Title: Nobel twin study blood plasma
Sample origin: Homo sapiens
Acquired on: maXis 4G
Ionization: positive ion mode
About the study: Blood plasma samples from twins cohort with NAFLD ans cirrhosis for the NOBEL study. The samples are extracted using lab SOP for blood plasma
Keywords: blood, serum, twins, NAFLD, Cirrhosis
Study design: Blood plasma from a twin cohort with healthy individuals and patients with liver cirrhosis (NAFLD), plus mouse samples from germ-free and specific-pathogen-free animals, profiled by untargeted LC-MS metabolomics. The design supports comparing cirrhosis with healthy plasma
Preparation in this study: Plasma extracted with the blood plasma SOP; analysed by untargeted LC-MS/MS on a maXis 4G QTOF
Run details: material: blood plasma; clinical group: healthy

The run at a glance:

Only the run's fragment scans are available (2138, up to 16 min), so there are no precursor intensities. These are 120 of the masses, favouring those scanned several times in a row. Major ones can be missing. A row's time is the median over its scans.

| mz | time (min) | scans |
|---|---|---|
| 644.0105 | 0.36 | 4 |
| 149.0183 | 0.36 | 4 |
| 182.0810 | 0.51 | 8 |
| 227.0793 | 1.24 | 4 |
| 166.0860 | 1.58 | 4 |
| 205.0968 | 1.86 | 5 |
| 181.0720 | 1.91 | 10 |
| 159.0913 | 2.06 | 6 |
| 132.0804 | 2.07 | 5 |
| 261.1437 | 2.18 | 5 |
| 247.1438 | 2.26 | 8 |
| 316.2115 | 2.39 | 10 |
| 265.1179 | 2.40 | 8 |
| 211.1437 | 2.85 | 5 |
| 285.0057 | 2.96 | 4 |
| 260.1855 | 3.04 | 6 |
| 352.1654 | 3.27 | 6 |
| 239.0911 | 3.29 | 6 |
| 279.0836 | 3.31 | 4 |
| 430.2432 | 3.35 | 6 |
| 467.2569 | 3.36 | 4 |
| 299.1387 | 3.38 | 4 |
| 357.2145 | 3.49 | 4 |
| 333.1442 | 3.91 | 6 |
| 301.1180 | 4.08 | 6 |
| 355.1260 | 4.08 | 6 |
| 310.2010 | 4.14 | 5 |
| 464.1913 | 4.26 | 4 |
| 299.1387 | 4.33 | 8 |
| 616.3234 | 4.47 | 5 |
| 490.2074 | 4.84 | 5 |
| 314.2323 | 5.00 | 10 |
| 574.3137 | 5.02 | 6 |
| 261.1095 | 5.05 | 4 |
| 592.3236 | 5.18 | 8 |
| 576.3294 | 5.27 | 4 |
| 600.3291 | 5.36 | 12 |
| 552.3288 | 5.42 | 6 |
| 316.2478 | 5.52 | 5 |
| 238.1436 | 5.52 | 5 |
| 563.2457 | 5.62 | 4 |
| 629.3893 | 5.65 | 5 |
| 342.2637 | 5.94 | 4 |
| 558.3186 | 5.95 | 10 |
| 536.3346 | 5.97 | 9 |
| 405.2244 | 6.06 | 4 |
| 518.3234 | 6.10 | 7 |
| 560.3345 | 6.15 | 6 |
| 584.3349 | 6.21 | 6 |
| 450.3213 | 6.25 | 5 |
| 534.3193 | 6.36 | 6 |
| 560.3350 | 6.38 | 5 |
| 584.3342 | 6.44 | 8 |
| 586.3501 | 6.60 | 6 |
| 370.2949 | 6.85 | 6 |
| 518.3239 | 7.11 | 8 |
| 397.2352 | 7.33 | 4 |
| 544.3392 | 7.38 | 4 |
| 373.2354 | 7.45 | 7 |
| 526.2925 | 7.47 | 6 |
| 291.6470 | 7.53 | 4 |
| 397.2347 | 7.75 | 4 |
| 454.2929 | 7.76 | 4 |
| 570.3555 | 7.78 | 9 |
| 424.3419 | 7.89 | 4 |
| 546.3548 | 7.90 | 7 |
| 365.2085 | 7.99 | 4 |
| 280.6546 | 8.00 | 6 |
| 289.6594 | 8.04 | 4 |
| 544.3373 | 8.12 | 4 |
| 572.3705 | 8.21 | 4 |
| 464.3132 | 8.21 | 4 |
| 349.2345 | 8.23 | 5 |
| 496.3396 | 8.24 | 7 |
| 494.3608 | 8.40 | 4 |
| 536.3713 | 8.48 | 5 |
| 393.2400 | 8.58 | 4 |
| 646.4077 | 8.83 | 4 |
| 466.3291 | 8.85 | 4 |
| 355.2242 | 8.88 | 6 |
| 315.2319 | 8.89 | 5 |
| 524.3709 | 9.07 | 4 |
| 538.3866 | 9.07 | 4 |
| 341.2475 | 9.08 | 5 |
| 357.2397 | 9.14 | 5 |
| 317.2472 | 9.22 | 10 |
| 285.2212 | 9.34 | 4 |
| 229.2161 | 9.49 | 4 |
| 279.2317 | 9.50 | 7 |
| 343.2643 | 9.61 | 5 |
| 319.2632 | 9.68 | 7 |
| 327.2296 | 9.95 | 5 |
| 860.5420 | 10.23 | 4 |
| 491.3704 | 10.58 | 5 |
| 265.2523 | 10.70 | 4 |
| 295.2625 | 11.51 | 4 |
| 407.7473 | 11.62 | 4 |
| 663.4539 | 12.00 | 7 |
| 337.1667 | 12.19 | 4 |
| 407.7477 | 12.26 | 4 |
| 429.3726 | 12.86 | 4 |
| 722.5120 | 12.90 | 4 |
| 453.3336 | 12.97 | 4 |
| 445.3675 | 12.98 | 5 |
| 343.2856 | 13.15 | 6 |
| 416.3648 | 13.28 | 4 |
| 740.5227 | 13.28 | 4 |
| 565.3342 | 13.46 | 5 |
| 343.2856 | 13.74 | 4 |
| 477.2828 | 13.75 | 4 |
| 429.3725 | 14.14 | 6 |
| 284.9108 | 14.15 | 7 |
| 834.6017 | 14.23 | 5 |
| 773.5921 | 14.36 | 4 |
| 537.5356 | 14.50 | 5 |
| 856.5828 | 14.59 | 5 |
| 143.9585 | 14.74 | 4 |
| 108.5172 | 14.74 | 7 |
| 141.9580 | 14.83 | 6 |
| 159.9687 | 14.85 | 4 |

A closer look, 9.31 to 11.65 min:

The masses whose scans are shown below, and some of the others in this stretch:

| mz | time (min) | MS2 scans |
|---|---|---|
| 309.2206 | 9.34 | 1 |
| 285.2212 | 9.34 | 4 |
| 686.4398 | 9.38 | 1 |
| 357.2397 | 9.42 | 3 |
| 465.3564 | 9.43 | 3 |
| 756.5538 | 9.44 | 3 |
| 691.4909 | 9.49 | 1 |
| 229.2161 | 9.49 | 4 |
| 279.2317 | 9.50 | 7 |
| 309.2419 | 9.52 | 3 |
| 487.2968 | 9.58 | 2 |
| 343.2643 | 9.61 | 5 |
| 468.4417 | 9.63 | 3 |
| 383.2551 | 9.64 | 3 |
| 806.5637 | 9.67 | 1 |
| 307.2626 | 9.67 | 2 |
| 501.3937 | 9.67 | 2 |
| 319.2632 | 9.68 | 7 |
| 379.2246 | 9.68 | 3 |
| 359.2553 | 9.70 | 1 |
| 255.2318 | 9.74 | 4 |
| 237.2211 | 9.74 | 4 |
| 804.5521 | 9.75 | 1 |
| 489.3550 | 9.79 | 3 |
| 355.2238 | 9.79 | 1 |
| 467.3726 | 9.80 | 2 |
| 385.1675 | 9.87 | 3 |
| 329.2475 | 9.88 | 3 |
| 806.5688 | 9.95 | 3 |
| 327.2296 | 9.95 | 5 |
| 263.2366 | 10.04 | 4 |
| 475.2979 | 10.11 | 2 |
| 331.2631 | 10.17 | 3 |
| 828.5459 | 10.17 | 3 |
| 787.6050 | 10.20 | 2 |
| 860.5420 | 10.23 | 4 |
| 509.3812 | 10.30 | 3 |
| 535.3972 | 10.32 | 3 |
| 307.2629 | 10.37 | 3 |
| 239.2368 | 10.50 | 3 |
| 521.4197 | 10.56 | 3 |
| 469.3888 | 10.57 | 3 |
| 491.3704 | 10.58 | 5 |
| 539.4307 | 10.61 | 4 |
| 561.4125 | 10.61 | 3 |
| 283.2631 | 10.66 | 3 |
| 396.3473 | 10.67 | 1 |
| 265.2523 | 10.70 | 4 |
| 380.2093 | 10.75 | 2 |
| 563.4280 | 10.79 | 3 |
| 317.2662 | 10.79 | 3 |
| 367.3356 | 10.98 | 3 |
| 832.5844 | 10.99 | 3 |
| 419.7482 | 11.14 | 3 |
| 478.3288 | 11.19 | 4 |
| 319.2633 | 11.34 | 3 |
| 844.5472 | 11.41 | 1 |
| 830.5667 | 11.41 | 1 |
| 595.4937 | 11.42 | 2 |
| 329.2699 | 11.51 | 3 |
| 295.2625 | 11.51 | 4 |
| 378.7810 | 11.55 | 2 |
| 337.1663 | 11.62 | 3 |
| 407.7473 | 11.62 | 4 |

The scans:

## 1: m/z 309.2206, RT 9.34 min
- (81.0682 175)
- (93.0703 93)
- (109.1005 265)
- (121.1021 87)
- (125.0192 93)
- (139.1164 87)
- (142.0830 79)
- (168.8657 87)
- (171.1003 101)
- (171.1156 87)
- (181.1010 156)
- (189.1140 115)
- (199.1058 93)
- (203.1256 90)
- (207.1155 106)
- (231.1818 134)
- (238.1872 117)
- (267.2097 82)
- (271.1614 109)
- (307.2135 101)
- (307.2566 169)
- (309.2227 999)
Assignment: Losses from the precursor: C2H2O to 267.2097. By mass alone: 109.1005 C8H13+. No confident formula. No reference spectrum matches.

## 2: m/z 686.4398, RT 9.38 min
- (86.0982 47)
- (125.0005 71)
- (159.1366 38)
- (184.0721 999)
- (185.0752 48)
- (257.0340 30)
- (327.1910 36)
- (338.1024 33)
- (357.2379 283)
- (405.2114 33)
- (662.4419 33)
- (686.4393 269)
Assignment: Tentative composition C36H65NO9P+. A better scan would help confirm this. Confidence 0.72.
Annotated peaks:
  686.4393 precursor
  357.2379 C16H38O6P+
  125.0005 C2H6O4P+

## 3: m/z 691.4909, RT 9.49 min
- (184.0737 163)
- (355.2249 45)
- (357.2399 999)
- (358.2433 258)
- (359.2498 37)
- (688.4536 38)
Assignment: Tentative composition C42H68NaO6+. Confidence 0.59.
Annotated peaks:
  357.2399 C21H34NaO3+
  355.2249 C23H31O3+

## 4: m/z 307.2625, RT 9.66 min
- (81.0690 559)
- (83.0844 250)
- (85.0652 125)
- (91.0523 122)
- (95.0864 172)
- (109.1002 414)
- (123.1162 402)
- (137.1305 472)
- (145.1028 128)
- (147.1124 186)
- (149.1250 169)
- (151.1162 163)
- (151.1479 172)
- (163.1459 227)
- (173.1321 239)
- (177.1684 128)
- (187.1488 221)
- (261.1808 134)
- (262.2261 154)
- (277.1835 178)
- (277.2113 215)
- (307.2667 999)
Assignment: By mass alone: 151.1479 C11H19+, 123.1162 C9H15+. No confident formula. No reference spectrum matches.

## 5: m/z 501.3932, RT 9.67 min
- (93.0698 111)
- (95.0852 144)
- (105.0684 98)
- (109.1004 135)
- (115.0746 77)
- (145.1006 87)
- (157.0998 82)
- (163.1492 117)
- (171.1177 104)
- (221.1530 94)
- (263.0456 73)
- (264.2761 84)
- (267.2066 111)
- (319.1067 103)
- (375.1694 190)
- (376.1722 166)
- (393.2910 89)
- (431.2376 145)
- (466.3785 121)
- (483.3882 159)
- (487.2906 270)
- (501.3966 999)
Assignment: By mass alone: 145.1006 C11H13+, 115.0746 C6H11O2+, 109.1004 C8H13+, 95.0852 C7H11+, 93.0698 C7H9+. No confident formula. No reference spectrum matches.

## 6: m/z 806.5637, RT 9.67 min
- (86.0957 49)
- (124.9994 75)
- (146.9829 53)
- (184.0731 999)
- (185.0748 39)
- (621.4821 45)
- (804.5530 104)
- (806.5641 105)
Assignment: Tentative composition C44H82NNaO8P+. This ion alone may not settle the call. Confidence 0.67.
Annotated peaks:
  806.5641 precursor
  146.9829 C4H4O4P+
  86.0957 C5H12N+

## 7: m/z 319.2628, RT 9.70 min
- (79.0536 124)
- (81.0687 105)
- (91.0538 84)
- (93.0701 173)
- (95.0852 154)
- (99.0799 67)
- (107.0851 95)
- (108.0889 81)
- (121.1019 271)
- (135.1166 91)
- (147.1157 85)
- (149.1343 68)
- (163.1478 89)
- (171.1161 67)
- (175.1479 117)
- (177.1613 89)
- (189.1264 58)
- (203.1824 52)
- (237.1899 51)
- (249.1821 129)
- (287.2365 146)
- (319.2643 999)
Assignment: Losses from the precursor: CH4O to 287.2365. By mass alone: 163.1478 C12H19+, 135.1166 C10H15+, 107.0851 C8H11+, 99.0799 C6H11O+, 95.0852 C7H11+, 93.0701 C7H9+, 91.0538 C7H7+, 79.0536 C6H7+. No confident formula. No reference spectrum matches.

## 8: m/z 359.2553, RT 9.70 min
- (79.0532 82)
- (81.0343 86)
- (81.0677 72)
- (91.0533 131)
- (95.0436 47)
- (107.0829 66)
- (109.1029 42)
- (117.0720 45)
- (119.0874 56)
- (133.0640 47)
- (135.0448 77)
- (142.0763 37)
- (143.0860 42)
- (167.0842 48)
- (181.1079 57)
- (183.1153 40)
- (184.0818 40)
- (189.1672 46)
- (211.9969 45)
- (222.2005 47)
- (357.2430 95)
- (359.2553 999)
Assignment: Tentative composition C21H36NaO3+.

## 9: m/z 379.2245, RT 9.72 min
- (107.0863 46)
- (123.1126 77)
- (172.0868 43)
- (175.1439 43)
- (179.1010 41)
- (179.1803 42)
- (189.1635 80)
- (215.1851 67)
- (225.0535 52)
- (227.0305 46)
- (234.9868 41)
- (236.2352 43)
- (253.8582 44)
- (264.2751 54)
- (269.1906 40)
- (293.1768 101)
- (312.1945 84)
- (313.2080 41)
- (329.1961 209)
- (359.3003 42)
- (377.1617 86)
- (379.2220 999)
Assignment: By mass alone: 172.0868 C10H10N3+. No confident formula. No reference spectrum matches.

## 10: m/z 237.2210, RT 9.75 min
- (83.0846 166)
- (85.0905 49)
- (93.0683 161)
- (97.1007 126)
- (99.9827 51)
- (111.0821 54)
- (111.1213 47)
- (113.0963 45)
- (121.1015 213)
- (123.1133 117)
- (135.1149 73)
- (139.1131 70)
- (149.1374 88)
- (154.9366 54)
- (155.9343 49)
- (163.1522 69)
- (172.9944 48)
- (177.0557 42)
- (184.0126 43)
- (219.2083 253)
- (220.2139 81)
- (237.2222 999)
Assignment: By mass alone: 113.0963 C7H13O+, 97.1007 C7H13+. No confident formula. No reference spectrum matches.

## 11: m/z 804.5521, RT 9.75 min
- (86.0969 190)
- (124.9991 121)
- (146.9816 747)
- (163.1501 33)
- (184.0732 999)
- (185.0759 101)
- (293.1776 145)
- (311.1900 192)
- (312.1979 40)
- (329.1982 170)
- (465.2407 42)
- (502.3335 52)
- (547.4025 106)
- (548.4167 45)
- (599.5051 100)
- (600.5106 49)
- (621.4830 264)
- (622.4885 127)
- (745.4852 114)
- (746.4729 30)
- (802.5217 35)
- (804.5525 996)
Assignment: Likely the lipid PC 38:7 (C46H78NO8P, [M+H]+). Confidence 0.89.
Annotated peaks:
  804.5525 precursor
  621.4830 C34H70O7P+
  329.1982 C20H27NO3+•
  293.1776 C20H23NO+•
  124.9991 C2H6O4P+
  86.0969 C5H12N+

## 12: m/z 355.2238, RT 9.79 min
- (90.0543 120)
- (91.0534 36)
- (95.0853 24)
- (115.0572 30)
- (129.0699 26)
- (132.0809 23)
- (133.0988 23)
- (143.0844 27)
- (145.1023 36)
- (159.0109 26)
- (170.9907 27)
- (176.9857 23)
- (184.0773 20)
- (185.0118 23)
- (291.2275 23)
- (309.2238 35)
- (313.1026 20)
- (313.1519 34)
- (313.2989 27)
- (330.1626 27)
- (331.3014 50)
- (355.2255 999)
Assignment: Tentative composition C21H32NaO3+.

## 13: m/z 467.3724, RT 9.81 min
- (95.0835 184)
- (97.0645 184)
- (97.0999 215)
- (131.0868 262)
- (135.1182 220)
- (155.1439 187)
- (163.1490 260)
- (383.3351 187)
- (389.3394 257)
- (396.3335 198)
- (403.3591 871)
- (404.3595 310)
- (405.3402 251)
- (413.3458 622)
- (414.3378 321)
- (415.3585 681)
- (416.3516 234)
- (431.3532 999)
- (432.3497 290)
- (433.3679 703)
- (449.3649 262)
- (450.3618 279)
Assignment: Tentative composition C28H51O5+.

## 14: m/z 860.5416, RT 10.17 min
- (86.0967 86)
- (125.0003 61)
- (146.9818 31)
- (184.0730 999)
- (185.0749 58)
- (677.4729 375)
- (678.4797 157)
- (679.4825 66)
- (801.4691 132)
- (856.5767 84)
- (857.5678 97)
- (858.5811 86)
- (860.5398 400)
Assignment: Tentative composition C46H80NNaO10P+. This ion alone may not settle the call. Confidence 0.55.
Annotated peaks:
  860.5398 precursor
  678.4797 C37H70NNaO6P+
  86.0967 C5H12N+

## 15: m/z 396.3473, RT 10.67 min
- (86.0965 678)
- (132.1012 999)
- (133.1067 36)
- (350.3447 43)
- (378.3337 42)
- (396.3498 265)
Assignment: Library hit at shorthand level: FA 18:1 amide of leucine | C24H45NO3 | [M+H]+. The chain is known only by its carbons and double bonds. Class: N-acyl amide.
Annotated peaks:
  396.3498 precursor
  132.1012 C6H14NO2+
  86.0965 C5H12N+

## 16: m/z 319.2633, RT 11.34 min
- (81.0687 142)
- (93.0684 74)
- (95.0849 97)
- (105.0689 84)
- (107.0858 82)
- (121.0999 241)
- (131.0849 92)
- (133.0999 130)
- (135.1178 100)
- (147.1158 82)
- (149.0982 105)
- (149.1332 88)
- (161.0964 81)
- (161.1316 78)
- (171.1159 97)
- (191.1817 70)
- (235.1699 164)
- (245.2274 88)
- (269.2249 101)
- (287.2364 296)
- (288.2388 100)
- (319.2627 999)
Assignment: Tentatively the lipid FA 20:4 methyl ester (C21H34O2, [M+H]+). A better scan would help confirm this. Confidence 0.68.
Annotated peaks:
  319.2627 precursor
  287.2364 C20H31O+ (loss of CH4O)
  269.2249 C20H29+
  171.1159 C13H15+
  161.1316 C12H17+
  161.0964 C11H13O+
  147.1158 C11H15+
  133.0999 C10H13+
  131.0849 C10H11+
  121.0999 C9H13+
  107.0858 C8H11+
  105.0689 C8H9+
  95.0849 C7H11+
  81.0687 C6H9+

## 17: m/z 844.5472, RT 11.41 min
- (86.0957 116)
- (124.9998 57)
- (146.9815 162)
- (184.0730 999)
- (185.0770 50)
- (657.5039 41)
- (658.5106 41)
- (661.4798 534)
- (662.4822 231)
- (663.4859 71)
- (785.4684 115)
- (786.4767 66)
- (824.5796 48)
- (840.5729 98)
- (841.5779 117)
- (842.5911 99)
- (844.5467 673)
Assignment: Tentative composition C46H80NNaO9P+. Confidence 0.88. Likely class: Glycerophospholipids. This ion alone may not settle the call.
Annotated peaks:
  844.5467 precursor
  785.4684 C43H71NaO9P+ (loss of C3H9N)
  146.9815 C2H5NaO4P+
  86.0957 C5H12N+

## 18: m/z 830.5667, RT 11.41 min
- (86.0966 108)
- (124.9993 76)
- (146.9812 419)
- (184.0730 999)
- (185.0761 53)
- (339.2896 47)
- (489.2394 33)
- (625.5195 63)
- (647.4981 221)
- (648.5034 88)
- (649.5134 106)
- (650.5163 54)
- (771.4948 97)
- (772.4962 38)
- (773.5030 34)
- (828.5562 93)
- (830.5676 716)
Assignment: Composition C46H82NNaO8P+; not identified further. Confidence 0.94. Likely class: Glycerophospholipids.
Annotated peaks:
  830.5676 precursor
  339.2896 C21H39O3+
  146.9812 C2H5NaO4P+
  86.0966 C5H12N+

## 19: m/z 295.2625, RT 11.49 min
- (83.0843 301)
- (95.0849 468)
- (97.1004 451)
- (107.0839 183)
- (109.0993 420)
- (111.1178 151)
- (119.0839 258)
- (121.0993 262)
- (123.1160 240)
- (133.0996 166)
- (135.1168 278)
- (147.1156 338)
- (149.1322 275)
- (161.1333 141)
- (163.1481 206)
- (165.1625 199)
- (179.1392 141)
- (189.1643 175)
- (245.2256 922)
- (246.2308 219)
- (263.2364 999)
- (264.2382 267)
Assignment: Ion C19H35O2+, likely [M+H]+ of C19H34O2; structure open. Confidence 0.82. Likely class: Fatty Acyls.
Annotated peaks:
  263.2364 C18H31O+ (loss of CH4O)
  245.2256 C18H29+
  165.1625 C12H21+
  163.1481 C12H19+
  149.1322 C11H17+
  147.1156 C11H15+
  135.1168 C10H15+
  123.1160 C9H15+
  97.1004 C7H13+
  95.0849 C7H11+
  83.0843 C6H11+

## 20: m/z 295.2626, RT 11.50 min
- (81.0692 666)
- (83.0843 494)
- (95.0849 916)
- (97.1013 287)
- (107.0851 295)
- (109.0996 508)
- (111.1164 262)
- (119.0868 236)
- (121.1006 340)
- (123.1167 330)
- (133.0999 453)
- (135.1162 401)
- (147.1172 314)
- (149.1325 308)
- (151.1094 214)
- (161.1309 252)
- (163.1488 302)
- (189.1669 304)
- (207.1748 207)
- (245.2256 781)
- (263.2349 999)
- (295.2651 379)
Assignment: Composition C19H35O2+; not identified further. Confidence 1.00. Likely class: Fatty Acyls.
Annotated peaks:
  295.2651 precursor
  245.2256 C18H29+
  149.1325 C11H17+
  147.1172 C11H15+
  135.1162 C10H15+
  133.0999 C10H13+
  123.1167 C9H15+
  121.1006 C9H13+
  111.1164 C8H15+
  107.0851 C8H11+
  97.1013 C7H13+
  95.0849 C7H11+
  83.0843 C6H11+
  81.0692 C6H9+

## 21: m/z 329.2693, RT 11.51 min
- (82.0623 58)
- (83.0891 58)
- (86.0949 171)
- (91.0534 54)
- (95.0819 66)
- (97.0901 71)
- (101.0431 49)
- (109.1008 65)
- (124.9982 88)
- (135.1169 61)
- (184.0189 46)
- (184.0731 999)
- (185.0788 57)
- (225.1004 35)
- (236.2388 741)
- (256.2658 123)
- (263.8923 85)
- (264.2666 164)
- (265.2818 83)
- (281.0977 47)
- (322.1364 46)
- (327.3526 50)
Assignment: By mass alone: 109.1008 C8H13+, 91.0534 C7H7+. No confident formula. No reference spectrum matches.

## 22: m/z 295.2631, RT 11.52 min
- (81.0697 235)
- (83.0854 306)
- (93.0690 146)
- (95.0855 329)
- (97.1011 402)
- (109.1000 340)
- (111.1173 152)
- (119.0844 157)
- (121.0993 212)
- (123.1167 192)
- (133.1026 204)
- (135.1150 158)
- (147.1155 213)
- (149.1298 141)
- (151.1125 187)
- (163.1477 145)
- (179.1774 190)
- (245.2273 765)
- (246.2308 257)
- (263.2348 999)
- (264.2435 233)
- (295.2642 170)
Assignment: Composition C19H35O2+; not identified further. A better scan would help confirm this.

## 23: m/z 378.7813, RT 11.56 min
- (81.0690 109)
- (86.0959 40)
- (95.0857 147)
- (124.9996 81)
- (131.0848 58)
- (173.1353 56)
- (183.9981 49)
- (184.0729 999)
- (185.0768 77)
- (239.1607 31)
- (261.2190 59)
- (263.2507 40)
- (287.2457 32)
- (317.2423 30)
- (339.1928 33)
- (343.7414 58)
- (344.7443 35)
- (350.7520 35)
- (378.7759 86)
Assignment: By mass alone: 131.0848 C10H11+, 95.0857 C7H11+. No confident formula. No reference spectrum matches.

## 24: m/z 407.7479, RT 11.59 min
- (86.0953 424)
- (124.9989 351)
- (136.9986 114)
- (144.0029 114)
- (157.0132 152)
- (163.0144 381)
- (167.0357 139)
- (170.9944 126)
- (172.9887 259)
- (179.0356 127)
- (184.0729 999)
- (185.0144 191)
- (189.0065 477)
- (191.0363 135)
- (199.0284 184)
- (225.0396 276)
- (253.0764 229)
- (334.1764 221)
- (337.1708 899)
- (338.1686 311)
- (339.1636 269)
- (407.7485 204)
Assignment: By mass alone: 157.0132 C6H5O5+. No confident formula. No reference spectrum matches.

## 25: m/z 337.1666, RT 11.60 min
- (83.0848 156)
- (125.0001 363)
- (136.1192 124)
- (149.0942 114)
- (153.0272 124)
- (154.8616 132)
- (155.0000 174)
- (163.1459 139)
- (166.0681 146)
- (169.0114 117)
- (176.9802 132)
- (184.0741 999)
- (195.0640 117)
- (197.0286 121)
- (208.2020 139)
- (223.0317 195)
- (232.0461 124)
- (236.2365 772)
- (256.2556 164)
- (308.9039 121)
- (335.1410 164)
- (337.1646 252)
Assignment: By mass alone: 83.0848 C6H11+. No confident formula. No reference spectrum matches.

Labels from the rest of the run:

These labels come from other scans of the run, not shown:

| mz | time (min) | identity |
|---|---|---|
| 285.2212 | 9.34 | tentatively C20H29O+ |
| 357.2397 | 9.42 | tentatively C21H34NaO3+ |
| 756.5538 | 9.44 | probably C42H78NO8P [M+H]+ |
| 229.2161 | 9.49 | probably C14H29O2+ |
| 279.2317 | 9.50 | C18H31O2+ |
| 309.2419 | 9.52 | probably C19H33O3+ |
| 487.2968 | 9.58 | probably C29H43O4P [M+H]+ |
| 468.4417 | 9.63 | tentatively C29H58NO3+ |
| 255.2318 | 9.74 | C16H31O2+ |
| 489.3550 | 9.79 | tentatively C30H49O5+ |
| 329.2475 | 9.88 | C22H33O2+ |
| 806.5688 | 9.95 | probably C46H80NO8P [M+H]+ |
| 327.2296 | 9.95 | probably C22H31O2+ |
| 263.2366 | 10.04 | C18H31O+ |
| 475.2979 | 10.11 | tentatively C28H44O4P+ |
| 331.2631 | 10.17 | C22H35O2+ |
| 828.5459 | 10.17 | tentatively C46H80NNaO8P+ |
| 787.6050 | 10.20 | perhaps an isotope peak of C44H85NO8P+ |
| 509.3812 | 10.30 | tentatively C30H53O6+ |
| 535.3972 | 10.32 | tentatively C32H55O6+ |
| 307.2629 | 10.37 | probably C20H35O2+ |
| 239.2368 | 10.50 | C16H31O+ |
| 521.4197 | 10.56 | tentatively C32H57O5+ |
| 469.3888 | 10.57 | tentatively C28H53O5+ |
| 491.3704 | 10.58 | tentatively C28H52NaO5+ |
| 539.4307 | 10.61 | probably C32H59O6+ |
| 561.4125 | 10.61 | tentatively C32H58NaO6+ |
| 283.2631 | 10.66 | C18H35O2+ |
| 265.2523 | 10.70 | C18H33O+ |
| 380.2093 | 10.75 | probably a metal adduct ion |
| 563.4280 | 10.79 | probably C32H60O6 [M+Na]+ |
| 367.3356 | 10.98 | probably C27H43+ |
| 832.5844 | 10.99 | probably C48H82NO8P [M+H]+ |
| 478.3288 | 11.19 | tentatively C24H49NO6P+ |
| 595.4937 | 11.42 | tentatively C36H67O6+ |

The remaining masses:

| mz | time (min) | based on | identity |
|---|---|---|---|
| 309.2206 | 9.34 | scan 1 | unknown |
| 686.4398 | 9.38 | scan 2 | tentatively C36H65NO9P+ |
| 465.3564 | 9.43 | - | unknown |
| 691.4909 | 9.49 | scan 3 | tentatively C42H68NaO6+ |
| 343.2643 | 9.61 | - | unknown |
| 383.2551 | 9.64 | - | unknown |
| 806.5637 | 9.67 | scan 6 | tentatively C44H82NNaO8P+ |
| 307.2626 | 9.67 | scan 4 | unknown |
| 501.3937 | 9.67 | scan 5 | unknown |
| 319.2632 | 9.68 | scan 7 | unknown |
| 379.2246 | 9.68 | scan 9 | unknown |
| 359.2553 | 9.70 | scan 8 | tentatively C21H36NaO3+ |
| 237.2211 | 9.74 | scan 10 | unknown |
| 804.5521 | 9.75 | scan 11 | likely PC 38:7, C46H78NO8P [M+H]+ |
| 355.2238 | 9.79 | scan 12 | tentatively C21H32NaO3+ |
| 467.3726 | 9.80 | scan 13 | tentatively C28H51O5+ |
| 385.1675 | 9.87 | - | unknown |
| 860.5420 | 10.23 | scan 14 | tentatively C46H80NNaO10P+ |
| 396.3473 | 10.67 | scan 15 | putatively FA 18:1 amide of leucine, C24H45NO3 [M+H]+ |
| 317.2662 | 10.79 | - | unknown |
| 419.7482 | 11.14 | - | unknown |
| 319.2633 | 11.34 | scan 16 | tentatively FA 20:4 methyl ester, C21H34O2 [M+H]+ |
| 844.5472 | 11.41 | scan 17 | tentatively C46H80NNaO9P+ |
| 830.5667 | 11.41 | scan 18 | C46H82NNaO8P+ |
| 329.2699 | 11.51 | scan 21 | unknown |
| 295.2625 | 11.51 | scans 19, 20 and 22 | probably C19H34O2 [M+H]+ |
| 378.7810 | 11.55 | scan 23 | unknown |
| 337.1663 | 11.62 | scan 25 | unknown |
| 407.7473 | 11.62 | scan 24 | unknown |